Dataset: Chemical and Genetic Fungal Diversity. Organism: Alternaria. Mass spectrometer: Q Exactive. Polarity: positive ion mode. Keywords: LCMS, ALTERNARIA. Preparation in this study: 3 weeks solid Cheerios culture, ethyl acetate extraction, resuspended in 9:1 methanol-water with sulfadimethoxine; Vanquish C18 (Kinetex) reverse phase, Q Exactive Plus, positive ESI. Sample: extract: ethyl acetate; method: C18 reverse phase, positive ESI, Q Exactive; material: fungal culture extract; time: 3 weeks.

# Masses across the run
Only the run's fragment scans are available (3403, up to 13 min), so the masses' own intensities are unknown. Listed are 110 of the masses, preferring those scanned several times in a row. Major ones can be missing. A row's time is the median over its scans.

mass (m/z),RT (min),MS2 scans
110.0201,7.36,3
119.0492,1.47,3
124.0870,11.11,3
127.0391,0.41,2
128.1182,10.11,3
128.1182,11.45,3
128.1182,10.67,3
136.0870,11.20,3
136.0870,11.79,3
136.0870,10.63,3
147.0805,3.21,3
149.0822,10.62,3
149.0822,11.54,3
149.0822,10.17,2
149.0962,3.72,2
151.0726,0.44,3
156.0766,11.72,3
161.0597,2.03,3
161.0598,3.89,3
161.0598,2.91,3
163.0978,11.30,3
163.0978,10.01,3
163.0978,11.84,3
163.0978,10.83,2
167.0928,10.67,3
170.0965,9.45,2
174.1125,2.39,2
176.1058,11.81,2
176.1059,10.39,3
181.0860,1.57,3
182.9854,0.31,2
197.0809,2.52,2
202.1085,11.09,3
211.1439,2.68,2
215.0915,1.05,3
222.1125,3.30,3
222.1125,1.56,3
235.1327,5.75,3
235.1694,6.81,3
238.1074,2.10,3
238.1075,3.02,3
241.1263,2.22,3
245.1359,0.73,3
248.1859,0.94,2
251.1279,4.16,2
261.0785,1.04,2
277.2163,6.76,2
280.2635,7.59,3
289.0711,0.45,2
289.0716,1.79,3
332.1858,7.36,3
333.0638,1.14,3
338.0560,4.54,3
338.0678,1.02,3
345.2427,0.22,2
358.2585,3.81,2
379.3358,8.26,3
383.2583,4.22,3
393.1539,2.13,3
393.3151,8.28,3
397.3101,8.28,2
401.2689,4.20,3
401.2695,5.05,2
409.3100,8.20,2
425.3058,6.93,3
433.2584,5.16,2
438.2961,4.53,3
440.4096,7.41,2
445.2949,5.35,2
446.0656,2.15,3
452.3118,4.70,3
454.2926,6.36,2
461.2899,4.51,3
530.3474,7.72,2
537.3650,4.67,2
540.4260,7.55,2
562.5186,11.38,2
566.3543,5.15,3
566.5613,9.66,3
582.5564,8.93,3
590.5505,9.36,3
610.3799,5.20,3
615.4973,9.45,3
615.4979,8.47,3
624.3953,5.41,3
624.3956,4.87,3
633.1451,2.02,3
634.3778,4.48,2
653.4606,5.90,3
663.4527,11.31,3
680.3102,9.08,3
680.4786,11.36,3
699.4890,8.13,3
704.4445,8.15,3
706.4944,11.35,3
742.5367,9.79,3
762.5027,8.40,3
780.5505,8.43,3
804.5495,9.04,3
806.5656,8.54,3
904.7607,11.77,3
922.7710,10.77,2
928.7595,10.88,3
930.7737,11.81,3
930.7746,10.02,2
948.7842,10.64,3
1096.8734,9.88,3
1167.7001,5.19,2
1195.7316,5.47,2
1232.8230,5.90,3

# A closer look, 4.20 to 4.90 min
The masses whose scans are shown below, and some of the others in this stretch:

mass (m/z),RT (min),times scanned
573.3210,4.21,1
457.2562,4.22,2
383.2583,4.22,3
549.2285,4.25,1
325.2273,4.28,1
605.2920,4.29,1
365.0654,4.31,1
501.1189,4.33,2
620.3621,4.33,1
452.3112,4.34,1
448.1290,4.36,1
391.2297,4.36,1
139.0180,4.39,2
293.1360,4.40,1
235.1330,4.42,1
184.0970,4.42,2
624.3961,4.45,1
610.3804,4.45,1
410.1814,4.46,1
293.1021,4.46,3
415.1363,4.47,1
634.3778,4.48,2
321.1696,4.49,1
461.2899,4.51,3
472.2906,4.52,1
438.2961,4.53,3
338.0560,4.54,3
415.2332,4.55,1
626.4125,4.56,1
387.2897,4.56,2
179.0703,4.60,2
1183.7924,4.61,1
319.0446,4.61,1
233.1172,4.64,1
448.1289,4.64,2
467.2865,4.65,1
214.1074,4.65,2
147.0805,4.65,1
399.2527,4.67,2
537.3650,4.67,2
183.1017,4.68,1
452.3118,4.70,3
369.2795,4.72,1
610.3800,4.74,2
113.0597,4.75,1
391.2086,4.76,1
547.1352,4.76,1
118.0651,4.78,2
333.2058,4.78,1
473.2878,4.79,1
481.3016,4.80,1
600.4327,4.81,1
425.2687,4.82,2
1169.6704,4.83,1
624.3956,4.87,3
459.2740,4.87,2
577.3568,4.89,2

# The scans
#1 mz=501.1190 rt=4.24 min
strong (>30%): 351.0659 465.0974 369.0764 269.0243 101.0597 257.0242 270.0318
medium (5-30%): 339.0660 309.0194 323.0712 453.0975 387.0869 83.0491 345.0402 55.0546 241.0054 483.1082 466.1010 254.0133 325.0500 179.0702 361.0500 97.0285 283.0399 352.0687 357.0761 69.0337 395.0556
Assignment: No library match. Candidate ion formulas, none certain: C19H30ClO11S+ 0.16. Neutral losses: H2O to 483.1082, 2 H2O to 465.0974, C5H8O4 to 369.0764, C6H10O5 to 339.0660. Small ions: 101.0597 C5H9O2+, 97.0285 C5H5O2+, 83.0491 C5H7O+, 69.0337 C4H5O+, 55.0546 C4H7+.

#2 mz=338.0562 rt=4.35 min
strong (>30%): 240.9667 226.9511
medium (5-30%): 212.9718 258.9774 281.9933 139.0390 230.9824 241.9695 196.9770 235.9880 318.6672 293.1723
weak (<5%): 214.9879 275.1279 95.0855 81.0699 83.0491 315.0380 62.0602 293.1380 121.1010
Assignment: Likely inorganic or metal-containing ion. A better scan would help confirm this.

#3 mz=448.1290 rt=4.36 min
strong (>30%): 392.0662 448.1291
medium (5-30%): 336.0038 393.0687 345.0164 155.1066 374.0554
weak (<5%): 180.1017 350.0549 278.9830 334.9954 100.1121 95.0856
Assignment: Likely metal adduct ion.

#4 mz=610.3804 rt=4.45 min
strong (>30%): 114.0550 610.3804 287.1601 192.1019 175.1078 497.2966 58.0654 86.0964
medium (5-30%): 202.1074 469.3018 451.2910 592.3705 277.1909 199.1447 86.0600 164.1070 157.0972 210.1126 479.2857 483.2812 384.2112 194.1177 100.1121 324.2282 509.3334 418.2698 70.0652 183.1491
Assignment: Tentatively Hydroxydestruxin B, CCC(C)C1NC(=O)C2CCCN2C(=O)C(CC(C)(C)O)OC(=O)CCNC(=O)C(C)N(C)C(=O)C(C(C)C)N(C)C1=O or a related isomer (C30H51N5O8, [M+H]+).
Peaks:
- 58.0654 C3H8N+
- 70.0652 C4H8N+
- 86.0600 C4H8NO+
- 86.0964 C5H12N+
- 100.1121 C6H14N+
- 114.0550 C5H8NO2+
- 157.0972 C7H13N2O2+
- 164.1070 C10H14NO+
- 175.1078 C7H15N2O3+
- 183.1491 C10H19N2O+
- 192.1019 C11H14NO2+
- 194.1177 C11H16NO2+
- 199.1447 C10H19N2O2+
- 202.1074 C9H16NO4+
- 210.1126 C11H16NO3+
- 277.1909 C16H25N2O2+
- 287.1601 C13H23N2O5+
- 324.2282 C17H30N3O3+
- 418.2698 C23H36N3O4+
- 451.2910 C23H39N4O5+
- 469.3018 C23H41N4O6+
- 479.2857 C24H39N4O6+
- 483.2812 C23H39N4O7+
- 497.2966 C24H41N4O7+
- 509.3334 C26H45N4O6+
- 592.3705 C30H50N5O7+
- 610.3804 precursor
Ranked candidates for C30H51N5O8 [M+H]+:
- Hydroxydestruxin B, CCC(C)C1NC(=O)C2CCCN2C(=O)C(CC(C)(C)O)OC(=O)CCNC(=O)C(C)N(C)C(=O)C(C(C)C)N(C)C1=O, p=26%
- none of these, p=74%

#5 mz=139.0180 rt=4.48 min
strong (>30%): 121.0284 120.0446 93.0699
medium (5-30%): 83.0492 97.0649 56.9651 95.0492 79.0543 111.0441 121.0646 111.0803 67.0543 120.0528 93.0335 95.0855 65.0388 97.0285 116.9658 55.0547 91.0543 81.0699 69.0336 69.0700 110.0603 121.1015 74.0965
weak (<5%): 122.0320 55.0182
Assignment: Reads as calcium adduct ion (CaC4H7N2O+). A better scan would help confirm this.

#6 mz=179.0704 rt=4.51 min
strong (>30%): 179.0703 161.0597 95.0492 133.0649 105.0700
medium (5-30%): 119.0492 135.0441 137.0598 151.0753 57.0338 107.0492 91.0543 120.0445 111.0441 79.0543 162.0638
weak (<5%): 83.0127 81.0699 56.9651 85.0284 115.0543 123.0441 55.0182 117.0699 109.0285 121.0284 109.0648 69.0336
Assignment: The ion is C10H11O3+.
Peaks:
- 55.0182 C3H3O+
- 57.0338 C3H5O+
- 79.0543 C6H7+
- 81.0699 C6H9+
- 83.0127 C4H3O2+
- 85.0284 C4H5O2+
- 91.0543 C7H7+
- 95.0492 C6H7O+
- 105.0700 C8H9+
- 107.0492 C7H7O+
- 109.0285 C6H5O2+
- 111.0441 C6H7O2+
- 115.0543 C9H7+
- 117.0699 C9H9+
- 119.0492 C8H7O+
- 123.0441 C7H7O2+
- 133.0649 C9H9O+
- 135.0441 C8H7O2+
- 137.0598 C8H9O2+
- 151.0753 C9H11O2+
- 161.0597 C10H9O2+
- 179.0703 precursor

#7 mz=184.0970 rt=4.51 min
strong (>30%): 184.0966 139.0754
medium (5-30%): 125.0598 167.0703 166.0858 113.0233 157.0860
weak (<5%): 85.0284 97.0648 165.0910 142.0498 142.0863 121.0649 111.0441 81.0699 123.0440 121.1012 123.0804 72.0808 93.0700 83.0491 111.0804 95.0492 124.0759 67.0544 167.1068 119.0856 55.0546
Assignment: C9H14NO3+; most likely C9H13NO3 as [M+H]+. No structure assigned.
Peaks:
- 55.0546 C4H7+
- 67.0544 C5H7+
- 72.0808 C4H10N+
- 81.0699 C6H9+
- 83.0491 C5H7O+
- 85.0284 C4H5O2+
- 93.0700 C7H9+
- 95.0492 C6H7O+
- 97.0648 C6H9O+
- 111.0441 C6H7O2+
- 111.0804 C7H11O+
- 113.0233 C5H5O3+
- 121.0649 C8H9O+
- 123.0440 C7H7O2+
- 123.0804 C8H11O+
- 124.0759 C7H10NO+
- 125.0598 C7H9O2+
- 139.0754 C8H11O2+
- 142.0498 C6H8NO3+
- 142.0863 C7H12NO2+
- 157.0860 C8H13O3+
- 166.0858 C9H12NO2+
- 167.0703 C9H11O3+
- 184.0966 precursor
Ranked candidates for C9H13NO3 [M+H]+:
- 3-Aipta, CC(=O)C1=C(O)C(C(C)C)NC1=O, p=20%
- none of these, p=80%

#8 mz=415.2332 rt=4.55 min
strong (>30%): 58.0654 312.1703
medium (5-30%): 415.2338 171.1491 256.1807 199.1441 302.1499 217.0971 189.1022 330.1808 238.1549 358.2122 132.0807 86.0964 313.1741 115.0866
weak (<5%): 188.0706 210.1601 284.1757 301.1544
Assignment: Tentoxin, C22H30N4O4, [M+H]+, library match (level 2). SMILES N1(C)C(=O)C(CC(C)C)NC(=O)C(C)N(C)C(=O)CNC(=O)C1=Cc1ccccc1 Regioisomers cannot be ruled out by MS2.
Peaks:
- 58.0654 C3H8N+
- 86.0964 C5H12N+
- 115.0866 C5H11N2O+
- 132.0807 C9H10N+
- 171.1491 C9H19N2O+
- 188.0706 C11H10NO2+
- 189.1022 C11H13N2O+
- 199.1441 C10H19N2O2+
- 210.1601 C11H20N3O+
- 217.0971 C12H13N2O2+
- 238.1549 C12H20N3O2+
- 256.1807 C16H22N3+
- 284.1757 C17H22N3O+
- 301.1544 C17H21N2O3+
- 302.1499 C16H20N3O3+
- 312.1703 C18H22N3O2+
- 330.1808 C18H24N3O3+
- 358.2122 C20H28N3O3+
- 415.2338 precursor

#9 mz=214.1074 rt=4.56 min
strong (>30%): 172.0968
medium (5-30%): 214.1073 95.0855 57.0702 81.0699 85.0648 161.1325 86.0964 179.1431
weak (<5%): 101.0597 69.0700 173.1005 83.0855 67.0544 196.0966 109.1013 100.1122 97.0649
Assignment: The ion is C10H16NO4+.
Peaks:
- 57.0702 C4H9+
- 69.0700 C5H9+
- 81.0699 C6H9+
- 83.0855 C6H11+
- 85.0648 C5H9O+
- 86.0964 C5H12N+
- 95.0855 C7H11+
- 101.0597 C5H9O2+
- 172.0968 C8H14NO3+
- 214.1073 precursor

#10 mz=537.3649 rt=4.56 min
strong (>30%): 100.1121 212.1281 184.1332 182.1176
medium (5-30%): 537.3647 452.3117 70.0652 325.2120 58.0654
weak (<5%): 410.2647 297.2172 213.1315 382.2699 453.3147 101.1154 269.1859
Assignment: C28H49N4O6+; most likely C28H48N4O6 as [M+H]+. No structure assigned.
Peaks:
- 58.0654 C3H8N+
- 70.0652 C4H8N+
- 100.1121 C6H14N+
- 182.1176 C10H16NO2+
- 184.1332 C10H18NO2+
- 212.1281 C11H18NO3+
- 297.2172 C16H29N2O3+
- 325.2120 C17H29N2O4+
- 382.2699 C20H36N3O4+
- 410.2647 C21H36N3O5+
- 452.3117 C24H42N3O5+
- 537.3647 precursor

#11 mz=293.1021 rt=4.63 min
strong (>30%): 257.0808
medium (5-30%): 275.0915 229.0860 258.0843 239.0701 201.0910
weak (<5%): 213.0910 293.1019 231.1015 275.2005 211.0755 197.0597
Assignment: C15H16O6, seen as [M+H]+. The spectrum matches Altenuene, CC12CC(O)C(O)C=C1c1cc(OC)cc(O)c1C(=O)O2 (MSI level 2).
Peaks:
- 197.0597 C13H9O2+
- 201.0910 C13H13O2+
- 211.0755 C14H11O2+
- 213.0910 C14H13O2+
- 229.0860 C14H13O3+
- 231.1015 C14H15O3+
- 239.0701 C15H11O3+
- 257.0808 C15H13O4+
- 275.0915 C15H15O5+
- 293.1019 precursor

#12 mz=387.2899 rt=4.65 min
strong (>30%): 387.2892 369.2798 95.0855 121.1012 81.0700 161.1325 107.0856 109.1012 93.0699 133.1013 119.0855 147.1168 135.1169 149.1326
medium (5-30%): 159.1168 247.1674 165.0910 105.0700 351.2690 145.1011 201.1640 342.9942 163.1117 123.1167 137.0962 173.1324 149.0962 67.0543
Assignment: The ion is C25H39O3+.
Peaks:
- 67.0543 C5H7+
- 81.0700 C6H9+
- 93.0699 C7H9+
- 95.0855 C7H11+
- 105.0700 C8H9+
- 107.0856 C8H11+
- 109.1012 C8H13+
- 119.0855 C9H11+
- 121.1012 C9H13+
- 123.1167 C9H15+
- 133.1013 C10H13+
- 135.1169 C10H15+
- 137.0962 C9H13O+
- 145.1011 C11H13+
- 147.1168 C11H15+
- 149.0962 C10H13O+
- 149.1326 C11H17+
- 159.1168 C12H15+
- 161.1325 C12H17+
- 163.1117 C11H15O+
- 165.0910 C10H13O2+
- 173.1324 C13H17+
- 201.1640 C15H21+
- 351.2690 C25H35O+
- 369.2798 C25H37O2+
- 387.2892 precursor

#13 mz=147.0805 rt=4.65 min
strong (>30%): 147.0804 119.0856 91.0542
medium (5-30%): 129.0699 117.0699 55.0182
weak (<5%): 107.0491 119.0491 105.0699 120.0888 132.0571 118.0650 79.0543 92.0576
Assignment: The ion is C10H11O+.
Peaks:
- 55.0182 C3H3O+
- 79.0543 C6H7+
- 91.0542 C7H7+
- 105.0699 C8H9+
- 107.0491 C7H7O+
- 117.0699 C9H9+
- 119.0491 C8H7O+
- 119.0856 C9H11+
- 129.0699 C10H9+
- 147.0804 precursor

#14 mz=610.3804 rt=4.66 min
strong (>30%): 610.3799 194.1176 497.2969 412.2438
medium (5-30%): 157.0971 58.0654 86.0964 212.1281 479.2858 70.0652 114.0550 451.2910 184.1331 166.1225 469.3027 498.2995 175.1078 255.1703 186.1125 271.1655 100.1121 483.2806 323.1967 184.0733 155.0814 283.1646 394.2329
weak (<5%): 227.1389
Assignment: C30H52N5O8+; most likely C30H51N5O8 as [M+H]+. No structure assigned. Class: Peptidomimetics.
Peaks:
- 58.0654 C3H8N+
- 70.0652 C4H8N+
- 86.0964 C5H12N+
- 100.1121 C6H14N+
- 114.0550 C5H8NO2+
- 155.0814 C7H11N2O2+
- 157.0971 C7H13N2O2+
- 166.1225 C10H16NO+
- 175.1078 C7H15N2O3+
- 184.1331 C10H18NO2+
- 186.1125 C9H16NO3+
- 194.1176 C11H16NO2+
- 212.1281 C11H18NO3+
- 227.1389 C11H19N2O3+
- 255.1703 C13H23N2O3+
- 271.1655 C13H23N2O4+
- 283.1646 C14H23N2O4+
- 323.1967 C17H27N2O4+
- 394.2329 C20H32N3O5+
- 412.2438 C20H34N3O6+
- 451.2910 C23H39N4O5+
- 469.3027 C23H41N4O6+
- 479.2858 C24H39N4O6+
- 483.2806 C23H39N4O7+
- 497.2969 C24H41N4O7+
- 610.3799 precursor

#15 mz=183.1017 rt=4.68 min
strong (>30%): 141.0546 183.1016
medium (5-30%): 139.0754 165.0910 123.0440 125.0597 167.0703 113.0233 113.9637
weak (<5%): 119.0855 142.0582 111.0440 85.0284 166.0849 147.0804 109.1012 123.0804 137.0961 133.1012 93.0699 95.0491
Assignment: C10H15O3+; most likely C10H14O3 as [M+H]+. No structure assigned.
Peaks:
- 85.0284 C4H5O2+
- 109.1012 C8H13+
- 111.0440 C6H7O2+
- 113.0233 C5H5O3+
- 119.0855 C9H11+
- 123.0440 C7H7O2+
- 123.0804 C8H11O+
- 125.0597 C7H9O2+
- 139.0754 C8H11O2+
- 141.0546 C7H9O3+
- 147.0804 C10H11O+
- 165.0910 C10H13O2+
- 167.0703 C9H11O3+
- 183.1016 precursor

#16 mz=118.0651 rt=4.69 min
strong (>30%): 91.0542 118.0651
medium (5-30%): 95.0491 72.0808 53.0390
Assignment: The ion is C8H8N+.
Peaks:
- 53.0390 C4H5+
- 91.0542 C7H7+
- 118.0651 precursor

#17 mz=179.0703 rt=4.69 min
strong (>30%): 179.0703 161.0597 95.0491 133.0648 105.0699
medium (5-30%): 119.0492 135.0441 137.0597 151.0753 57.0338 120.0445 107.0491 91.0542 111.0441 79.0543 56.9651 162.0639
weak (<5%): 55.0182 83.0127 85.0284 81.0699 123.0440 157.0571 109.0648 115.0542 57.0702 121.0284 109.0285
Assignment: The ion is C10H11O3+.
Peaks:
- 55.0182 C3H3O+
- 57.0338 C3H5O+
- 79.0543 C6H7+
- 81.0699 C6H9+
- 83.0127 C4H3O2+
- 85.0284 C4H5O2+
- 91.0542 C7H7+
- 95.0491 C6H7O+
- 105.0699 C8H9+
- 107.0491 C7H7O+
- 109.0285 C6H5O2+
- 109.0648 C7H9O+
- 111.0441 C6H7O2+
- 115.0542 C9H7+
- 119.0492 C8H7O+
- 121.0284 C7H5O2+
- 123.0440 C7H7O2+
- 133.0648 C9H9O+
- 135.0441 C8H7O2+
- 137.0597 C8H9O2+
- 151.0753 C9H11O2+
- 161.0597 C10H9O2+
- 179.0703 precursor

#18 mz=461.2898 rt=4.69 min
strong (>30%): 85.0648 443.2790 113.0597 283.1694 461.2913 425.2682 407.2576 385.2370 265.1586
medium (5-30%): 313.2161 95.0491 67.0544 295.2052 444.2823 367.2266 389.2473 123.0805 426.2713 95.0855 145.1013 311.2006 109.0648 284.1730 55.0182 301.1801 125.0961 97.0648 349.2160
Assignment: The ion is C27H41O6+.
Peaks:
- 55.0182 C3H3O+
- 67.0544 C5H7+
- 85.0648 C5H9O+
- 95.0491 C6H7O+
- 95.0855 C7H11+
- 97.0648 C6H9O+
- 109.0648 C7H9O+
- 113.0597 C6H9O2+
- 123.0805 C8H11O+
- 125.0961 C8H13O+
- 145.1013 C11H13+
- 283.1694 C19H23O2+
- 295.2052 C21H27O+
- 301.1801 C19H25O3+
- 311.2006 C21H27O2+
- 313.2161 C21H29O2+
- 349.2160 C24H29O2+
- 367.2266 C24H31O3+
- 385.2370 C24H33O4+
- 389.2473 C27H33O2+
- 407.2576 C27H35O3+
- 425.2682 C27H37O4+
- 443.2790 C27H39O5+
- 461.2913 precursor

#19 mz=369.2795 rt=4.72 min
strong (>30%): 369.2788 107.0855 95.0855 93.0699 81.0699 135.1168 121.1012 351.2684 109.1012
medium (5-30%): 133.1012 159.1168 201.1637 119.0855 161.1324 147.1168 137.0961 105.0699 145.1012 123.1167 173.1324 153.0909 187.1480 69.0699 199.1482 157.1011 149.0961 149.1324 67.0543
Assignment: The ion is C25H37O2+.
Peaks:
- 67.0543 C5H7+
- 69.0699 C5H9+
- 81.0699 C6H9+
- 93.0699 C7H9+
- 95.0855 C7H11+
- 105.0699 C8H9+
- 107.0855 C8H11+
- 109.1012 C8H13+
- 119.0855 C9H11+
- 121.1012 C9H13+
- 123.1167 C9H15+
- 133.1012 C10H13+
- 135.1168 C10H15+
- 137.0961 C9H13O+
- 145.1012 C11H13+
- 147.1168 C11H15+
- 149.0961 C10H13O+
- 149.1324 C11H17+
- 153.0909 C9H13O2+
- 157.1011 C12H13+
- 159.1168 C12H15+
- 161.1324 C12H17+
- 173.1324 C13H17+
- 187.1480 C14H19+
- 199.1482 C15H19+
- 201.1637 C15H21+
- 351.2684 C25H35O+
- 369.2788 precursor

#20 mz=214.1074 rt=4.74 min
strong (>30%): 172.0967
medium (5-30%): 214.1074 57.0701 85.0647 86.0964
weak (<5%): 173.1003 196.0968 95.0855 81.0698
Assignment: The ion is C10H16NO4+.
Peaks:
- 57.0701 C4H9+
- 85.0647 C5H9O+
- 86.0964 C5H12N+
- 95.0855 C7H11+
- 172.0967 C8H14NO3+
- 196.0968 C10H14NO3+
- 214.1074 precursor

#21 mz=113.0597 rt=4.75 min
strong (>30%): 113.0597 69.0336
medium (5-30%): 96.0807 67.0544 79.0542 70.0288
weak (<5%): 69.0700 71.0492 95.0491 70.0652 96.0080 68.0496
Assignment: The ion is C6H9O2+. Possibly formed in the source.
Peaks:
- 67.0544 C5H7+
- 69.0336 C4H5O+
- 69.0700 C5H9+
- 71.0492 C4H7O+
- 95.0491 C6H7O+
- 113.0597 precursor

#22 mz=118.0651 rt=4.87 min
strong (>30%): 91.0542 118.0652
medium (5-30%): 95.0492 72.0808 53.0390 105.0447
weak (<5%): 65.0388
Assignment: The ion is C8H8N+.
Peaks:
- 53.0390 C4H5+
- 91.0542 C7H7+
- 118.0652 precursor

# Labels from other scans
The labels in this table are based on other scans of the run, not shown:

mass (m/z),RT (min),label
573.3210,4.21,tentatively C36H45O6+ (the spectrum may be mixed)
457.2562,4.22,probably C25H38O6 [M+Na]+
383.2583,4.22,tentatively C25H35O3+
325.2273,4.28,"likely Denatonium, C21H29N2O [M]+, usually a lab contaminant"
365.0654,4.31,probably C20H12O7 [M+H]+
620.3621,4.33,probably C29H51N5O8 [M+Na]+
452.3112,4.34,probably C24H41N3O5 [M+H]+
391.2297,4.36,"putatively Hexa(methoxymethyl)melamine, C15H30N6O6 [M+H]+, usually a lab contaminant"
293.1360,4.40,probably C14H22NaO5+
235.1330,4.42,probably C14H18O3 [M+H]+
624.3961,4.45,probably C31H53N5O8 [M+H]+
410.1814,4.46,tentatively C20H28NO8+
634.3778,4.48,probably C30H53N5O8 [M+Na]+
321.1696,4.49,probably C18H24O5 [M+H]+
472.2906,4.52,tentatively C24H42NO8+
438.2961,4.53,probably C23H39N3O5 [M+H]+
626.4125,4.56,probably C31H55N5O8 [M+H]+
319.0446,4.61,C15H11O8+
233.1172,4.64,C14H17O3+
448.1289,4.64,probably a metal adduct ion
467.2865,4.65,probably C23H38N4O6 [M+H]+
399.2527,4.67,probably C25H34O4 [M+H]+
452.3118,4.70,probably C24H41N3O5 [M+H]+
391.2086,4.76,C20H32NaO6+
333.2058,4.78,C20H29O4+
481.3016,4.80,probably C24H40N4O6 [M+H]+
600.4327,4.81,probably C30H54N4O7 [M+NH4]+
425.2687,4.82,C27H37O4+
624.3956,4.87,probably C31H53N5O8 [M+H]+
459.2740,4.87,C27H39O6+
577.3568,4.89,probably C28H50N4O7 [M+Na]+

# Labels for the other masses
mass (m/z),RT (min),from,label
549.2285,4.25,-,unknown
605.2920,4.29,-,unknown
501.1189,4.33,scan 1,unknown
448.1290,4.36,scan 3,probably a metal adduct ion
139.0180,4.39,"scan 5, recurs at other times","probably a calcium adduct ion (perhaps background, or a peak's tail)"
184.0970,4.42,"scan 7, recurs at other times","probably C9H13NO3 [M+H]+ (perhaps background, or a peak's tail)"
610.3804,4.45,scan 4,"tentatively Hydroxydestruxin B or an isomer, C30H51N5O8 [M+H]+"
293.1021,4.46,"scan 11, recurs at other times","putatively Altenuene, C15H16O6 [M+H]+ (perhaps background, or a peak's tail)"
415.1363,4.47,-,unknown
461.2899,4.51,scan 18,C27H41O6+
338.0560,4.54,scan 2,probably an inorganic or metal-containing ion
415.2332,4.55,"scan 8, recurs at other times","putatively Tentoxin or an isomer, C22H30N4O4 [M+H]+ (perhaps background, or a peak's tail)"
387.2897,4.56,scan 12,C25H39O3+
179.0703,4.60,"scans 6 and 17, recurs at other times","C10H11O3+ (perhaps background, or a peak's tail)"
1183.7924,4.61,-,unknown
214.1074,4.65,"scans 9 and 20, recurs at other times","C10H16NO4+ (perhaps background, or a peak's tail)"
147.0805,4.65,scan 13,C10H11O+
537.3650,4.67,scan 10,probably C28H48N4O6 [M+H]+
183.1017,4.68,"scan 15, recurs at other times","probably C10H14O3 [M+H]+ (perhaps background, or a peak's tail)"
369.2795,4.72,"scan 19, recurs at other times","C25H37O2+ (perhaps background, or a peak's tail)"
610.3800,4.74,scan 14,probably C30H51N5O8 [M+H]+
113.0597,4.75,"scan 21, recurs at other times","C6H9O2+ (perhaps background, or a peak's tail)"
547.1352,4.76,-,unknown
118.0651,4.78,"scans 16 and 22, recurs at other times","C8H8N+ (perhaps background, or a peak's tail)"
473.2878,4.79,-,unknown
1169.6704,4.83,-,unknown